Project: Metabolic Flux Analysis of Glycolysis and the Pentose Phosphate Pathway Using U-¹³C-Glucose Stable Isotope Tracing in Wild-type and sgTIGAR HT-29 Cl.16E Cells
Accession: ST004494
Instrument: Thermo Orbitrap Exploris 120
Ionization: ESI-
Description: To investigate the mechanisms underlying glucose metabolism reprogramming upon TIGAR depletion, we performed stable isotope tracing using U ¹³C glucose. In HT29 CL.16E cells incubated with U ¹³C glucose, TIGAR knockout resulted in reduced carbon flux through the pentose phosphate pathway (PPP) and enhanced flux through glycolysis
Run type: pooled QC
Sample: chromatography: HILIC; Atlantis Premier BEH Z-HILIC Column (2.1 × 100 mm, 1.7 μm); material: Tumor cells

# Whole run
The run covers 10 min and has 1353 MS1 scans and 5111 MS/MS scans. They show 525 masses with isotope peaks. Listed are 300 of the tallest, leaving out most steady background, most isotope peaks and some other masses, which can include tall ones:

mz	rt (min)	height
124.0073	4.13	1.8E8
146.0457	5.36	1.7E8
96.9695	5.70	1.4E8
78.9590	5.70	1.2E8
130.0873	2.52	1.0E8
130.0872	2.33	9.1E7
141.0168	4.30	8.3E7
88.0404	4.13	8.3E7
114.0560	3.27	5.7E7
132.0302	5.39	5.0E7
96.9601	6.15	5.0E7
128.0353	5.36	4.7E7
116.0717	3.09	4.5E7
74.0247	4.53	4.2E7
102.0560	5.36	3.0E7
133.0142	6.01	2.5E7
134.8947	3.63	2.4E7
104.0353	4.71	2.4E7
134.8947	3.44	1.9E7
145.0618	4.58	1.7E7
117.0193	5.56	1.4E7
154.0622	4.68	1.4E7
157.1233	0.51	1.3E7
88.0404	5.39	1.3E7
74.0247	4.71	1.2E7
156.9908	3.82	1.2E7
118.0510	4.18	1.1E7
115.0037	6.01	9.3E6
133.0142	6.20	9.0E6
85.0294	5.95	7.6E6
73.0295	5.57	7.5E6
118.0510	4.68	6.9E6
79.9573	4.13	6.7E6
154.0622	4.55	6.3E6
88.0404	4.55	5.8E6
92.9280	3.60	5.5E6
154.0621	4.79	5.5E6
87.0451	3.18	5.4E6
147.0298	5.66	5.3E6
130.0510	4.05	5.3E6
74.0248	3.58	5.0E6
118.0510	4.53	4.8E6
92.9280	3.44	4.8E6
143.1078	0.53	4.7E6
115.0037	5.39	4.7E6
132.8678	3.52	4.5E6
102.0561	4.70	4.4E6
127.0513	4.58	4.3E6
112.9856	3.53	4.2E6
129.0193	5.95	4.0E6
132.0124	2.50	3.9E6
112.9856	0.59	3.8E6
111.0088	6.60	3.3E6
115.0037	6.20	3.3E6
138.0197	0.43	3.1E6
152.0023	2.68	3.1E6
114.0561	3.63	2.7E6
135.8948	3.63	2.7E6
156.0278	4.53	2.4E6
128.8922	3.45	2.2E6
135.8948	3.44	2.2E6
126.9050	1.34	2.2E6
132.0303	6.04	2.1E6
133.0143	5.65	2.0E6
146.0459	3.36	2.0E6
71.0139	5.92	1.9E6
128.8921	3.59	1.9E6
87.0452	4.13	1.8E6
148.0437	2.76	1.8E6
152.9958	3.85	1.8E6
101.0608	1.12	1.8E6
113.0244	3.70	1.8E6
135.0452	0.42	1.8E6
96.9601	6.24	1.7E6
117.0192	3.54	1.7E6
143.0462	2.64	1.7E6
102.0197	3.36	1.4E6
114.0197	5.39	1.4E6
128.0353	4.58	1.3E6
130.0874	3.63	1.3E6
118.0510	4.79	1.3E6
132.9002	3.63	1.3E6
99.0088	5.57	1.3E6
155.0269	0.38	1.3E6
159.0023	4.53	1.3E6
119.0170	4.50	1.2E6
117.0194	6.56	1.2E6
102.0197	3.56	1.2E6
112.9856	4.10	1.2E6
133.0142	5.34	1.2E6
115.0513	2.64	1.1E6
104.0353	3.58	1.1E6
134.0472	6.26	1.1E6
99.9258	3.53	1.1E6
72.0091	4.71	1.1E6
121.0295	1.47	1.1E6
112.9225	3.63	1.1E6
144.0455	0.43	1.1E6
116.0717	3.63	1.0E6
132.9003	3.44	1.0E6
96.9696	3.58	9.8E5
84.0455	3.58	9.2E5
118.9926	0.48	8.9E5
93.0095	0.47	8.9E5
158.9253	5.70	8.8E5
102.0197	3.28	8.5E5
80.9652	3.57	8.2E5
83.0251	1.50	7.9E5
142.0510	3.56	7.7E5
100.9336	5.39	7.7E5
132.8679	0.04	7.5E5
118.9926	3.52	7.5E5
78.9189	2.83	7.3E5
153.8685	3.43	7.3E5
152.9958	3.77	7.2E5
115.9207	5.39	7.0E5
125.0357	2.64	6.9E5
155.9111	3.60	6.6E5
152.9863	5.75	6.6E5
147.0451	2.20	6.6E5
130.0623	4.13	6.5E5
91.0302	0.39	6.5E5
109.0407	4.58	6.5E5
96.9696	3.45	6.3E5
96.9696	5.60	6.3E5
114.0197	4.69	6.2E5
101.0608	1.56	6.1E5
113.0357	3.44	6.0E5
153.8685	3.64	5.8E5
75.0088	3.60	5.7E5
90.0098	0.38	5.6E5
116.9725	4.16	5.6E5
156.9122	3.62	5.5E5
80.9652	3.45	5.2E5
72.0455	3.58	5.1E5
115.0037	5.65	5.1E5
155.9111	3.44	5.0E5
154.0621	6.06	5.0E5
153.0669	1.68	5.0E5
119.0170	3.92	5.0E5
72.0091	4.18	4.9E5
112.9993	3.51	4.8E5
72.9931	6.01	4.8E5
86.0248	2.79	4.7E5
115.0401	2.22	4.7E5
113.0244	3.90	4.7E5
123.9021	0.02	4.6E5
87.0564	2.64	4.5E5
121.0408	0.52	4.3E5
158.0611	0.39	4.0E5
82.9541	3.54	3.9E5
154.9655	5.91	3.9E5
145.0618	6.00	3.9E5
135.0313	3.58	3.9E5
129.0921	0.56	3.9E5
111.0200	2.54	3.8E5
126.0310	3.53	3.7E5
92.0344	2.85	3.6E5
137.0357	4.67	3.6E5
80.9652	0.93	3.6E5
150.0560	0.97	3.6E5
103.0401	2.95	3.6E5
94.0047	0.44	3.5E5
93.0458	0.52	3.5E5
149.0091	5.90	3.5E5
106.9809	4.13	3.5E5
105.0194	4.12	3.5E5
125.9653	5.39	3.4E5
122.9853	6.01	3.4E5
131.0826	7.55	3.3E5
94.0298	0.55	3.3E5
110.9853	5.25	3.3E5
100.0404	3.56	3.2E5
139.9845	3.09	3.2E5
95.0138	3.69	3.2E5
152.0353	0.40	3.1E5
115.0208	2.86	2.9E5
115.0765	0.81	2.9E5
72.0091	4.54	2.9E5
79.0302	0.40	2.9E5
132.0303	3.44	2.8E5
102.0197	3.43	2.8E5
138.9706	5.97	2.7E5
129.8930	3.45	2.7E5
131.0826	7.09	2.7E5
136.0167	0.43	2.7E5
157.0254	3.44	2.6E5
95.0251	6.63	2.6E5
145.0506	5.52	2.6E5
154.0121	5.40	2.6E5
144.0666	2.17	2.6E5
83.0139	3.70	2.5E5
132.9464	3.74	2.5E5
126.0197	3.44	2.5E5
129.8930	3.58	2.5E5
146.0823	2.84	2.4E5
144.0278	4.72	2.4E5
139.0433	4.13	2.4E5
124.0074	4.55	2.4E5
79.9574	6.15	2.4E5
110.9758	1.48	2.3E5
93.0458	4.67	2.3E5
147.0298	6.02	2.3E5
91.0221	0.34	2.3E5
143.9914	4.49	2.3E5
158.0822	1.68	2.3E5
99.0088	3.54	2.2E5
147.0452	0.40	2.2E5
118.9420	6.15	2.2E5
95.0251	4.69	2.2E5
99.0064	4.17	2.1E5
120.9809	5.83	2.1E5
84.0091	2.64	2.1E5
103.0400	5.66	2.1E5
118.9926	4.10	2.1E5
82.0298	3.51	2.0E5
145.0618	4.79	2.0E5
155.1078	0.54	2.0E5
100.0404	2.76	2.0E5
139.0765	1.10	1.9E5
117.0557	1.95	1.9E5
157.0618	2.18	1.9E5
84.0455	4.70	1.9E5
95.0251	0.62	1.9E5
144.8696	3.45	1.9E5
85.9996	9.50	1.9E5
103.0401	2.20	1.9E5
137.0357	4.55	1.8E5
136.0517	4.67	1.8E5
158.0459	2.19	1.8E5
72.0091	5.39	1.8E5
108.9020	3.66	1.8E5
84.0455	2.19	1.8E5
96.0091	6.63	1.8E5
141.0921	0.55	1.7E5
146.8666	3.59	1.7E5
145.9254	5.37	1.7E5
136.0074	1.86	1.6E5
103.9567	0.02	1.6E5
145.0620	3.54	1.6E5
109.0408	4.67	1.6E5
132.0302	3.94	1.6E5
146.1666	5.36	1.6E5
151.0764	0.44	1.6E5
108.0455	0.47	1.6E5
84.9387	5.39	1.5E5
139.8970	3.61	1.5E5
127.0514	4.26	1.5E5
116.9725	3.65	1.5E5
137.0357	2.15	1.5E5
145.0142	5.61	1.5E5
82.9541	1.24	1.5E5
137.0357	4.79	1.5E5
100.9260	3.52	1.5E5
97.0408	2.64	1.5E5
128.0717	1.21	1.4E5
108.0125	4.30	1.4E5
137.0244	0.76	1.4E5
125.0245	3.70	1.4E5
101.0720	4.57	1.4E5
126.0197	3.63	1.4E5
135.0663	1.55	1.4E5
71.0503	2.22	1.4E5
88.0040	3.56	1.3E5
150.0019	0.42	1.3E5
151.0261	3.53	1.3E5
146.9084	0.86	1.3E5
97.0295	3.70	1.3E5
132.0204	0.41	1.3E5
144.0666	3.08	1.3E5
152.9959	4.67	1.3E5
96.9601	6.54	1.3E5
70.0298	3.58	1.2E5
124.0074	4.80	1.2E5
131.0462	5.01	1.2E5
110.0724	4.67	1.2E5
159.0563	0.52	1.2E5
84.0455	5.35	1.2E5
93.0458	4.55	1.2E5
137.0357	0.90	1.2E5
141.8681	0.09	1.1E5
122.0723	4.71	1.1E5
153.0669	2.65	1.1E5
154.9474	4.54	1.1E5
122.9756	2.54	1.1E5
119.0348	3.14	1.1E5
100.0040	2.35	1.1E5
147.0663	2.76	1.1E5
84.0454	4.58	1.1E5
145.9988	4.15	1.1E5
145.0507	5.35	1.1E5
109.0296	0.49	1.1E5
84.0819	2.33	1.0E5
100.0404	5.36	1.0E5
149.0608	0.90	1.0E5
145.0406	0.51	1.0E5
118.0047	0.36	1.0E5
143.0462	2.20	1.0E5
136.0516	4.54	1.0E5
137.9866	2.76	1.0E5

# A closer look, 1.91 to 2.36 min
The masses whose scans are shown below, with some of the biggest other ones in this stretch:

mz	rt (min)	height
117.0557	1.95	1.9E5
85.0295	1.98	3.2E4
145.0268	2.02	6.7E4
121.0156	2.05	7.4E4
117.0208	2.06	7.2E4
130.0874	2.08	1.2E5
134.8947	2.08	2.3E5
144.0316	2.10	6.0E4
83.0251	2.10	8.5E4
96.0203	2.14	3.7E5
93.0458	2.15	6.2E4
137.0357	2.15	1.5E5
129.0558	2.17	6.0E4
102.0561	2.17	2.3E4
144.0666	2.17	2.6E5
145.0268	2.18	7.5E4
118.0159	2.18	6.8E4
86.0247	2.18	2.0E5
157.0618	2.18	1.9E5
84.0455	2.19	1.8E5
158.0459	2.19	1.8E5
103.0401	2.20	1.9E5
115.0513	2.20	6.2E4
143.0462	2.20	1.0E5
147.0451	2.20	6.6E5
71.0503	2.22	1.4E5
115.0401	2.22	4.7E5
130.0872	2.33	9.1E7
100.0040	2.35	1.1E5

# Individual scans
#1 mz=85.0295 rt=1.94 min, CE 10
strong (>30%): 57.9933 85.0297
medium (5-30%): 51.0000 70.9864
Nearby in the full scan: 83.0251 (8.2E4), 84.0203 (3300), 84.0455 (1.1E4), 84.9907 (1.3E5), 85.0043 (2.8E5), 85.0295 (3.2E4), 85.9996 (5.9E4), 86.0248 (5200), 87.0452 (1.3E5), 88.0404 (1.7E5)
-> Ion formula probably C4H5O2-. The spectrum may be mixed.

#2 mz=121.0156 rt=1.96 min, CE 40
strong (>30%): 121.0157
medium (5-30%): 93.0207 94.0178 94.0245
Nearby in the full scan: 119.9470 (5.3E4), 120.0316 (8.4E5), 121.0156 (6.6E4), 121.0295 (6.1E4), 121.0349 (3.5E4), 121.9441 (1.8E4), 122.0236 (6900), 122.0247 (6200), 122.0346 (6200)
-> Ion formula probably C4HN4O-. The spectrum may be mixed.

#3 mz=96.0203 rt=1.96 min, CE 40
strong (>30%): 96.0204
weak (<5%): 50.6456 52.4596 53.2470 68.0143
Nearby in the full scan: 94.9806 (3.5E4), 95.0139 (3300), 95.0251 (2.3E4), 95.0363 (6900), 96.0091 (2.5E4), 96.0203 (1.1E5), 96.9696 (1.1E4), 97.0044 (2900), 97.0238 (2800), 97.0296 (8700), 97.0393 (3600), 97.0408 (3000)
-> The ion is C3H2N3O-. A better scan would help confirm this.

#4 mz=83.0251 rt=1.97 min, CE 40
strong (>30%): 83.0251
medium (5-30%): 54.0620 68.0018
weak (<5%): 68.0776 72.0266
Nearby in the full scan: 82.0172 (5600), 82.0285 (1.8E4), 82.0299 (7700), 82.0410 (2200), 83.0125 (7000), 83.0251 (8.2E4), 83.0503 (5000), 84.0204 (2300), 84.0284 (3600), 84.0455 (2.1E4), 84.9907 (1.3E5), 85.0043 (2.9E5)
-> Likely formula C3H4N2O ([M-H]-, ion C3H3N2O-).

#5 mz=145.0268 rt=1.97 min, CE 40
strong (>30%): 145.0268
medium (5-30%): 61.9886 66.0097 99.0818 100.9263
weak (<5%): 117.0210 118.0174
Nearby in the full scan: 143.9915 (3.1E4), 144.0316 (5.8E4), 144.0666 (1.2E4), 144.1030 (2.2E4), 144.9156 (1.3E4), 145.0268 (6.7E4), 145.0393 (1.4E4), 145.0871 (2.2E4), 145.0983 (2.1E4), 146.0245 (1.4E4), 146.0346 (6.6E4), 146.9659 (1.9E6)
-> Ion formula probably C5HN6-. This spectrum alone may not be enough to confirm it. The spectrum may be mixed.

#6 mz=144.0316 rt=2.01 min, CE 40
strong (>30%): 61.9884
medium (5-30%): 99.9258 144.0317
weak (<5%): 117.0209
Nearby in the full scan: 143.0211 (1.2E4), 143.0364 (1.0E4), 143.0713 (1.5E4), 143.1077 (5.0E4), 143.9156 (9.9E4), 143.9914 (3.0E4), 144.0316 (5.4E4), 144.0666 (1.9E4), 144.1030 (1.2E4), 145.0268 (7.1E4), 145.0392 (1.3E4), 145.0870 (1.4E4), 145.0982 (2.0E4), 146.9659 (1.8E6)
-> Ion formula probably C6H2N5-. Much of the strong signal is not assigned to this ion. The spectrum may be mixed.

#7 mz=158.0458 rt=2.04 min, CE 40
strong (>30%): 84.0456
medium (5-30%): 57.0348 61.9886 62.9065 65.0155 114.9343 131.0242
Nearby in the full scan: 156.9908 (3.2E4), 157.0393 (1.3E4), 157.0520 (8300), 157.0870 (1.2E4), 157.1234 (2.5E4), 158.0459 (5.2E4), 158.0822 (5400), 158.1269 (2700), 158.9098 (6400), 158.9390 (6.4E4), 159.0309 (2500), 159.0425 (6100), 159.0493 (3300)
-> The ion is C6H8NO4-. (p = 1.00).
Peak assignments: 84.0456: C4H6NO-; 57.0348: C3H5O-

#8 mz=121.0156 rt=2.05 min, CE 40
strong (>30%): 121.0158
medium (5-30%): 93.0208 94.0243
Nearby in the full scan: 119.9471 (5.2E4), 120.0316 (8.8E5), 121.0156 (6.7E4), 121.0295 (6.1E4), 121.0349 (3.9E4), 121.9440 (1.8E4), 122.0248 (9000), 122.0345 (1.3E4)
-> Ion formula probably C4HN4O-. A better scan would help confirm this. The spectrum may be mixed.

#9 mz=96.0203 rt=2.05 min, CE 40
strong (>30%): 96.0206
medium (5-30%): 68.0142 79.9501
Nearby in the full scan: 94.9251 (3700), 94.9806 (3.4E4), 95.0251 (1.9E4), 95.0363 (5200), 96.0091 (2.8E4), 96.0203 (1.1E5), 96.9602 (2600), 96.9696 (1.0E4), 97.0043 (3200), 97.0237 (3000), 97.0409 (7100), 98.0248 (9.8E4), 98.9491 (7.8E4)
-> The ion is C3H2N3O-. A better scan would help confirm this.

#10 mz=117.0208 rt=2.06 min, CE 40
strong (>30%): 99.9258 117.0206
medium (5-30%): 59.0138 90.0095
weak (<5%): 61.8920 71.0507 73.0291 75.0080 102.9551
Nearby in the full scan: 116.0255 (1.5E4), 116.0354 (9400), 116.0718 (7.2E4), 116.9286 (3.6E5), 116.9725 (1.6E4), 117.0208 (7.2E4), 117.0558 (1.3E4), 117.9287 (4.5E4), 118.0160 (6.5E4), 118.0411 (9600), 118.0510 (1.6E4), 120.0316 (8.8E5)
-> Reads as inorganic or metal-containing ion. (p = 0.80) The spectrum may be mixed.

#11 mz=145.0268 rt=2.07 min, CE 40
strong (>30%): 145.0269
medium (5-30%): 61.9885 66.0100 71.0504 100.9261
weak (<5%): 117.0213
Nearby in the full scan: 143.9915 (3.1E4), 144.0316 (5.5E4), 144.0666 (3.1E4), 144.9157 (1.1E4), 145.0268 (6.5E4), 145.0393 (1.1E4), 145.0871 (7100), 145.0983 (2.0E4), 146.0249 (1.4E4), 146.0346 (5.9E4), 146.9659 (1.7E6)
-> Ion formula probably C5HN6-. This spectrum alone may not be enough to confirm it. The spectrum may be mixed.

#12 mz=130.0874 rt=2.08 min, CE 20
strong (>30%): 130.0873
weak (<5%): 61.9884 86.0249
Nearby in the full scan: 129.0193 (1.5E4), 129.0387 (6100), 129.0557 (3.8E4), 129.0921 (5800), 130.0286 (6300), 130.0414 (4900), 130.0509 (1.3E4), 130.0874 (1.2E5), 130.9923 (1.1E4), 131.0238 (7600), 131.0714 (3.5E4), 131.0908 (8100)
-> The ion is C6H12NO2-. A better scan would help confirm this.

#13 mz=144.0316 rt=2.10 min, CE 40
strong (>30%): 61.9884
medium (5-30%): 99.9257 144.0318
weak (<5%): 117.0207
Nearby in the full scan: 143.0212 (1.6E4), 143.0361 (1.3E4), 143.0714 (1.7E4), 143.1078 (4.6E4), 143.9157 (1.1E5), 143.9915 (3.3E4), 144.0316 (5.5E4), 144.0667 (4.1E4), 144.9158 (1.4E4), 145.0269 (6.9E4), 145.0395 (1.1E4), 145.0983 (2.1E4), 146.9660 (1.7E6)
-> Ion formula probably C6H2N5-. Much of the strong signal is not assigned to this ion. The spectrum may be mixed.

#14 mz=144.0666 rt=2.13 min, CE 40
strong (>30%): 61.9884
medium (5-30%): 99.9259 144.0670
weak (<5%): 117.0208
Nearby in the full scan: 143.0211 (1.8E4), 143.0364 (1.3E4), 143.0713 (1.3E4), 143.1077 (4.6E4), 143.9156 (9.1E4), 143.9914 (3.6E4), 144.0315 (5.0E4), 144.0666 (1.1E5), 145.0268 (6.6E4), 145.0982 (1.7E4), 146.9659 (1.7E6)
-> The ion is C6H10NO3-. (p = 0.98)

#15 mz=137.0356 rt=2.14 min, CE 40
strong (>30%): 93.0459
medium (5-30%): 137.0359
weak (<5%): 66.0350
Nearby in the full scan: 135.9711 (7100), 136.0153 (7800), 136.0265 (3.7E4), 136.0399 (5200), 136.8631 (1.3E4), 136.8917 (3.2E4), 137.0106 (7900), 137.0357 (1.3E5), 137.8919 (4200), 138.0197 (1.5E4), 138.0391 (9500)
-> The ion is C6H5N2O2-. (p = 1.00).
Peak assignments: 137.0359: C6H5N2O2- precursor; 93.0459: C5H5N2-

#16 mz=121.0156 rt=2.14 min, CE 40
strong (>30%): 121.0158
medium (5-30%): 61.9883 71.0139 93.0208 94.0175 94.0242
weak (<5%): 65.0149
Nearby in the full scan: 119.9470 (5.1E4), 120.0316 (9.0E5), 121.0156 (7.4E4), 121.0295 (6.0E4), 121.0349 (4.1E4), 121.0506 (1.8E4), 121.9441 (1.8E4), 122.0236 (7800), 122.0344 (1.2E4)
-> Ion formula probably C4HN4O-. The spectrum may be mixed.

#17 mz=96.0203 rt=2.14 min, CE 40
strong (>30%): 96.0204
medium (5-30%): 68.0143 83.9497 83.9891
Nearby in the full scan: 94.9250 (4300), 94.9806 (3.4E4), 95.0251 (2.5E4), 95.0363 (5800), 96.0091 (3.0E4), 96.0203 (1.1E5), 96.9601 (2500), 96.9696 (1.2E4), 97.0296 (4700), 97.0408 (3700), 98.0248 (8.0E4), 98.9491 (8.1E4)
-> Likely formula C3H3N3O ([M-H]-, ion C3H2N3O-).

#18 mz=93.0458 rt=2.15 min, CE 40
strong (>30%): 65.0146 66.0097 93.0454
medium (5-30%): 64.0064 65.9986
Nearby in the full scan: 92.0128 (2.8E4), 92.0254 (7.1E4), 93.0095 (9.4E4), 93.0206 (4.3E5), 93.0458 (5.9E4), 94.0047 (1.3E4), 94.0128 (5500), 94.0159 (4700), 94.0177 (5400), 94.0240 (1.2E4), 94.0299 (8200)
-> Likely formula C5H6N2 ([M-H]-, ion C5H5N2-). (p = 0.72) The spectrum may be mixed.
Candidates for C5H6N2 [M-H]-, with the chance of each: 4-aminopyridine, N=c1cc[nH]cc1: 0.20; 2-ethylpropanedinitrile, CCC(C#N)C#N: 0.18; Glutaronitrile, N#CCCCC#N: 0.07; none of these: 0.55
Peak assignments: 93.0454: C5H5N2- precursor; 65.0146: C3HN2-

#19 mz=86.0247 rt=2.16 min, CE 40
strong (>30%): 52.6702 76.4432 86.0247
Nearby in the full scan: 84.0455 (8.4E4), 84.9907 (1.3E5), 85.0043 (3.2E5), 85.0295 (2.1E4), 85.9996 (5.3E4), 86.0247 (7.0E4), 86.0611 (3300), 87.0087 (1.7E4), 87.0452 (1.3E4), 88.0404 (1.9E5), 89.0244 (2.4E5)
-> The ion is C3H4NO2-. May be an in-source fragment.

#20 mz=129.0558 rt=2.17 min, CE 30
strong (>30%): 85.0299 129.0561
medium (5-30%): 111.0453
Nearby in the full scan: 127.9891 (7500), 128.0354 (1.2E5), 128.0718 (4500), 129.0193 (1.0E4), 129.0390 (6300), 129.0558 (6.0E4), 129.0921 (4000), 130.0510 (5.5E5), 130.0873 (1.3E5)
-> The ion is C6H9O3-. A better scan would help confirm this. (p = 0.98).
Peak assignments: 129.0561: C6H9O3- precursor; 111.0453: C6H7O2-; 85.0299: C4H5O2-

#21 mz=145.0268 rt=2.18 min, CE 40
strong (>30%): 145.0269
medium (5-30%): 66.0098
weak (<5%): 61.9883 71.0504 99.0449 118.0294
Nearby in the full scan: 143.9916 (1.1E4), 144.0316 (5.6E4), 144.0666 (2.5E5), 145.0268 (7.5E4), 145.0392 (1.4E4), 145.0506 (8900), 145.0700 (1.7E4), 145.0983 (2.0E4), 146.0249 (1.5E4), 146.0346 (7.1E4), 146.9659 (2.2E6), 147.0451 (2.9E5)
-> Ion formula probably C5HN6-. A better scan would help confirm this. The spectrum may be mixed.

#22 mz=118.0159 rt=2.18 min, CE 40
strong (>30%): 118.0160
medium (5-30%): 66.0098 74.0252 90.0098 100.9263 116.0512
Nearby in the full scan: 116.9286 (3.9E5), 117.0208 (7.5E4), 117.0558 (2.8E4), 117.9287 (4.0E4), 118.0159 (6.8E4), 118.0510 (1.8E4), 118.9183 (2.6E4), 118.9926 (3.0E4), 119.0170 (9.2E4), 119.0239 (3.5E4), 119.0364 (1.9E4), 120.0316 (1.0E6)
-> Neutral losses: CO2 to 74.0252. By mass alone: 74.0252 C2H4NO2-. No formula scored well. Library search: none. The spectrum may be mixed.

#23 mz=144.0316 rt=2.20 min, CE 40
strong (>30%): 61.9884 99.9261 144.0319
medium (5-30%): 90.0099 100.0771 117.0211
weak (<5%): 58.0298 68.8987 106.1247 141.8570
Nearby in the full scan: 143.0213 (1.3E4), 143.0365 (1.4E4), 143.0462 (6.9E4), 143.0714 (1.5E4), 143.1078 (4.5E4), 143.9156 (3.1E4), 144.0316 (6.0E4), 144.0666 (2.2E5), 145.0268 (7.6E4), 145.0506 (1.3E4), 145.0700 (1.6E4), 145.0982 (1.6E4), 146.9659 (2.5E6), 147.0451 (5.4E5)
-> Ion formula probably C6H2N5-. The spectrum may be mixed.

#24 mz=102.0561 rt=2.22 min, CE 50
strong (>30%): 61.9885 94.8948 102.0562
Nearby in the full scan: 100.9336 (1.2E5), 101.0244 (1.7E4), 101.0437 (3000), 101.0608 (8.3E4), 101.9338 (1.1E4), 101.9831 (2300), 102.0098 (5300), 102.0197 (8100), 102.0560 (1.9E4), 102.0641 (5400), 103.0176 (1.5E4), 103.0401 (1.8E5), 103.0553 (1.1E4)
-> Ion formula probably C4H8NO2-. A better scan would help confirm this. The spectrum may be mixed.

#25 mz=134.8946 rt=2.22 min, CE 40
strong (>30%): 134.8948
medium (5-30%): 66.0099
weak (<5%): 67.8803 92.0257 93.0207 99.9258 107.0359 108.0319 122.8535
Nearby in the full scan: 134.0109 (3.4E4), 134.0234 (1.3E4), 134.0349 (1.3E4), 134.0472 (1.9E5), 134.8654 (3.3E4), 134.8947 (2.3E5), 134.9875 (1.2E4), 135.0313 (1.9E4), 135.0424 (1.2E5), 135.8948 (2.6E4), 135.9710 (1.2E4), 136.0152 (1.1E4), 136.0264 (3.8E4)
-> No formula scored well. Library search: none.

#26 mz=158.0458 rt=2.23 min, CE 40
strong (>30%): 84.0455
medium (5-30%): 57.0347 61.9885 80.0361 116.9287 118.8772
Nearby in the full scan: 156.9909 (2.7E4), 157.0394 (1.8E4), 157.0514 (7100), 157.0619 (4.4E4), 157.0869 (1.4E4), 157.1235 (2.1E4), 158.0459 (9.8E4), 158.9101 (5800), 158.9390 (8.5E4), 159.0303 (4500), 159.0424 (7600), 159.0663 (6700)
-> The ion is C6H8NO4-. (p = 1.00).
Peak assignments: 84.0455: C4H6NO-; 57.0347: C3H5O-

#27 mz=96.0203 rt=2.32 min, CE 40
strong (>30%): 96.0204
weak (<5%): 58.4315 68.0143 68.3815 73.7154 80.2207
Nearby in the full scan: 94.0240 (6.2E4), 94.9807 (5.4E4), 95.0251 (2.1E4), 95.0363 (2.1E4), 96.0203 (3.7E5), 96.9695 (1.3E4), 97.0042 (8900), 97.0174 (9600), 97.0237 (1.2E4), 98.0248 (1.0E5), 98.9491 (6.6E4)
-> The ion is C3H2N3O-. A better scan would help confirm this.

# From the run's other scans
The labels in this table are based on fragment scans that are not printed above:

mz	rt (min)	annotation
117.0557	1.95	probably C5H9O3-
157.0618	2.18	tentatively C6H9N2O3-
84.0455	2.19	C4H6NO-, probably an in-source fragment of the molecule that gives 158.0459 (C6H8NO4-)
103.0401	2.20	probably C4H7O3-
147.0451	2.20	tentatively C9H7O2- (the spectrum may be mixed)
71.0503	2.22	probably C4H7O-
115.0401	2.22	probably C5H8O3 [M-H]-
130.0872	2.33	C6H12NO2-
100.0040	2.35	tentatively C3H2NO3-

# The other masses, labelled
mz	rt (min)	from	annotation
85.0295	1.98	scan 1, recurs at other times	tentatively C4H5O2- (the spectrum may be mixed) (perhaps background, or a peak's tail)
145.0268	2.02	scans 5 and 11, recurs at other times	tentatively C5HN6- (the spectrum may be mixed) (perhaps background, or a peak's tail)
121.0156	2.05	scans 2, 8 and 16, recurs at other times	tentatively C4HN4O- (the spectrum may be mixed) (perhaps background, or a peak's tail)
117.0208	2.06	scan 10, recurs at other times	probably an inorganic or metal-containing ion (perhaps background, or a peak's tail)
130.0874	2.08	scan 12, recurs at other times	probably C6H12NO2- (perhaps background, or a peak's tail)
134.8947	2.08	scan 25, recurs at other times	unassigned (perhaps background, or a peak's tail)
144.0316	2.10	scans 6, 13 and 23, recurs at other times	tentatively C6H2N5- (the spectrum may be mixed) (perhaps background, or a peak's tail)
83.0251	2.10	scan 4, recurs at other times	probably C3H4N2O [M-H]- (perhaps background, or a peak's tail)
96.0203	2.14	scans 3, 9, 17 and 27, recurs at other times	probably C3H3N3O [M-H]- (perhaps background, or a peak's tail)
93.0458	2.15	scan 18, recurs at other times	probably C5H6N2 [M-H]- (the spectrum may be mixed) (perhaps background, or a peak's tail)
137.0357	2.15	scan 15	C6H5N2O2-
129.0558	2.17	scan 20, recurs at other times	probably C6H9O3- (perhaps background, or a peak's tail)
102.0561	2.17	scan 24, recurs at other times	tentatively C4H8NO2- (the spectrum may be mixed) (perhaps background, or a peak's tail)
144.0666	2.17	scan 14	C6H10NO3-
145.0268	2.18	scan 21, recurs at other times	tentatively C5HN6- (the spectrum may be mixed) (perhaps background, or a peak's tail)
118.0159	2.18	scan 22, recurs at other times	unassigned (perhaps background, or a peak's tail)
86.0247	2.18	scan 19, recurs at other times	probably C3H4NO2- (perhaps background, or a peak's tail)
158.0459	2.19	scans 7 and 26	C6H8NO4-
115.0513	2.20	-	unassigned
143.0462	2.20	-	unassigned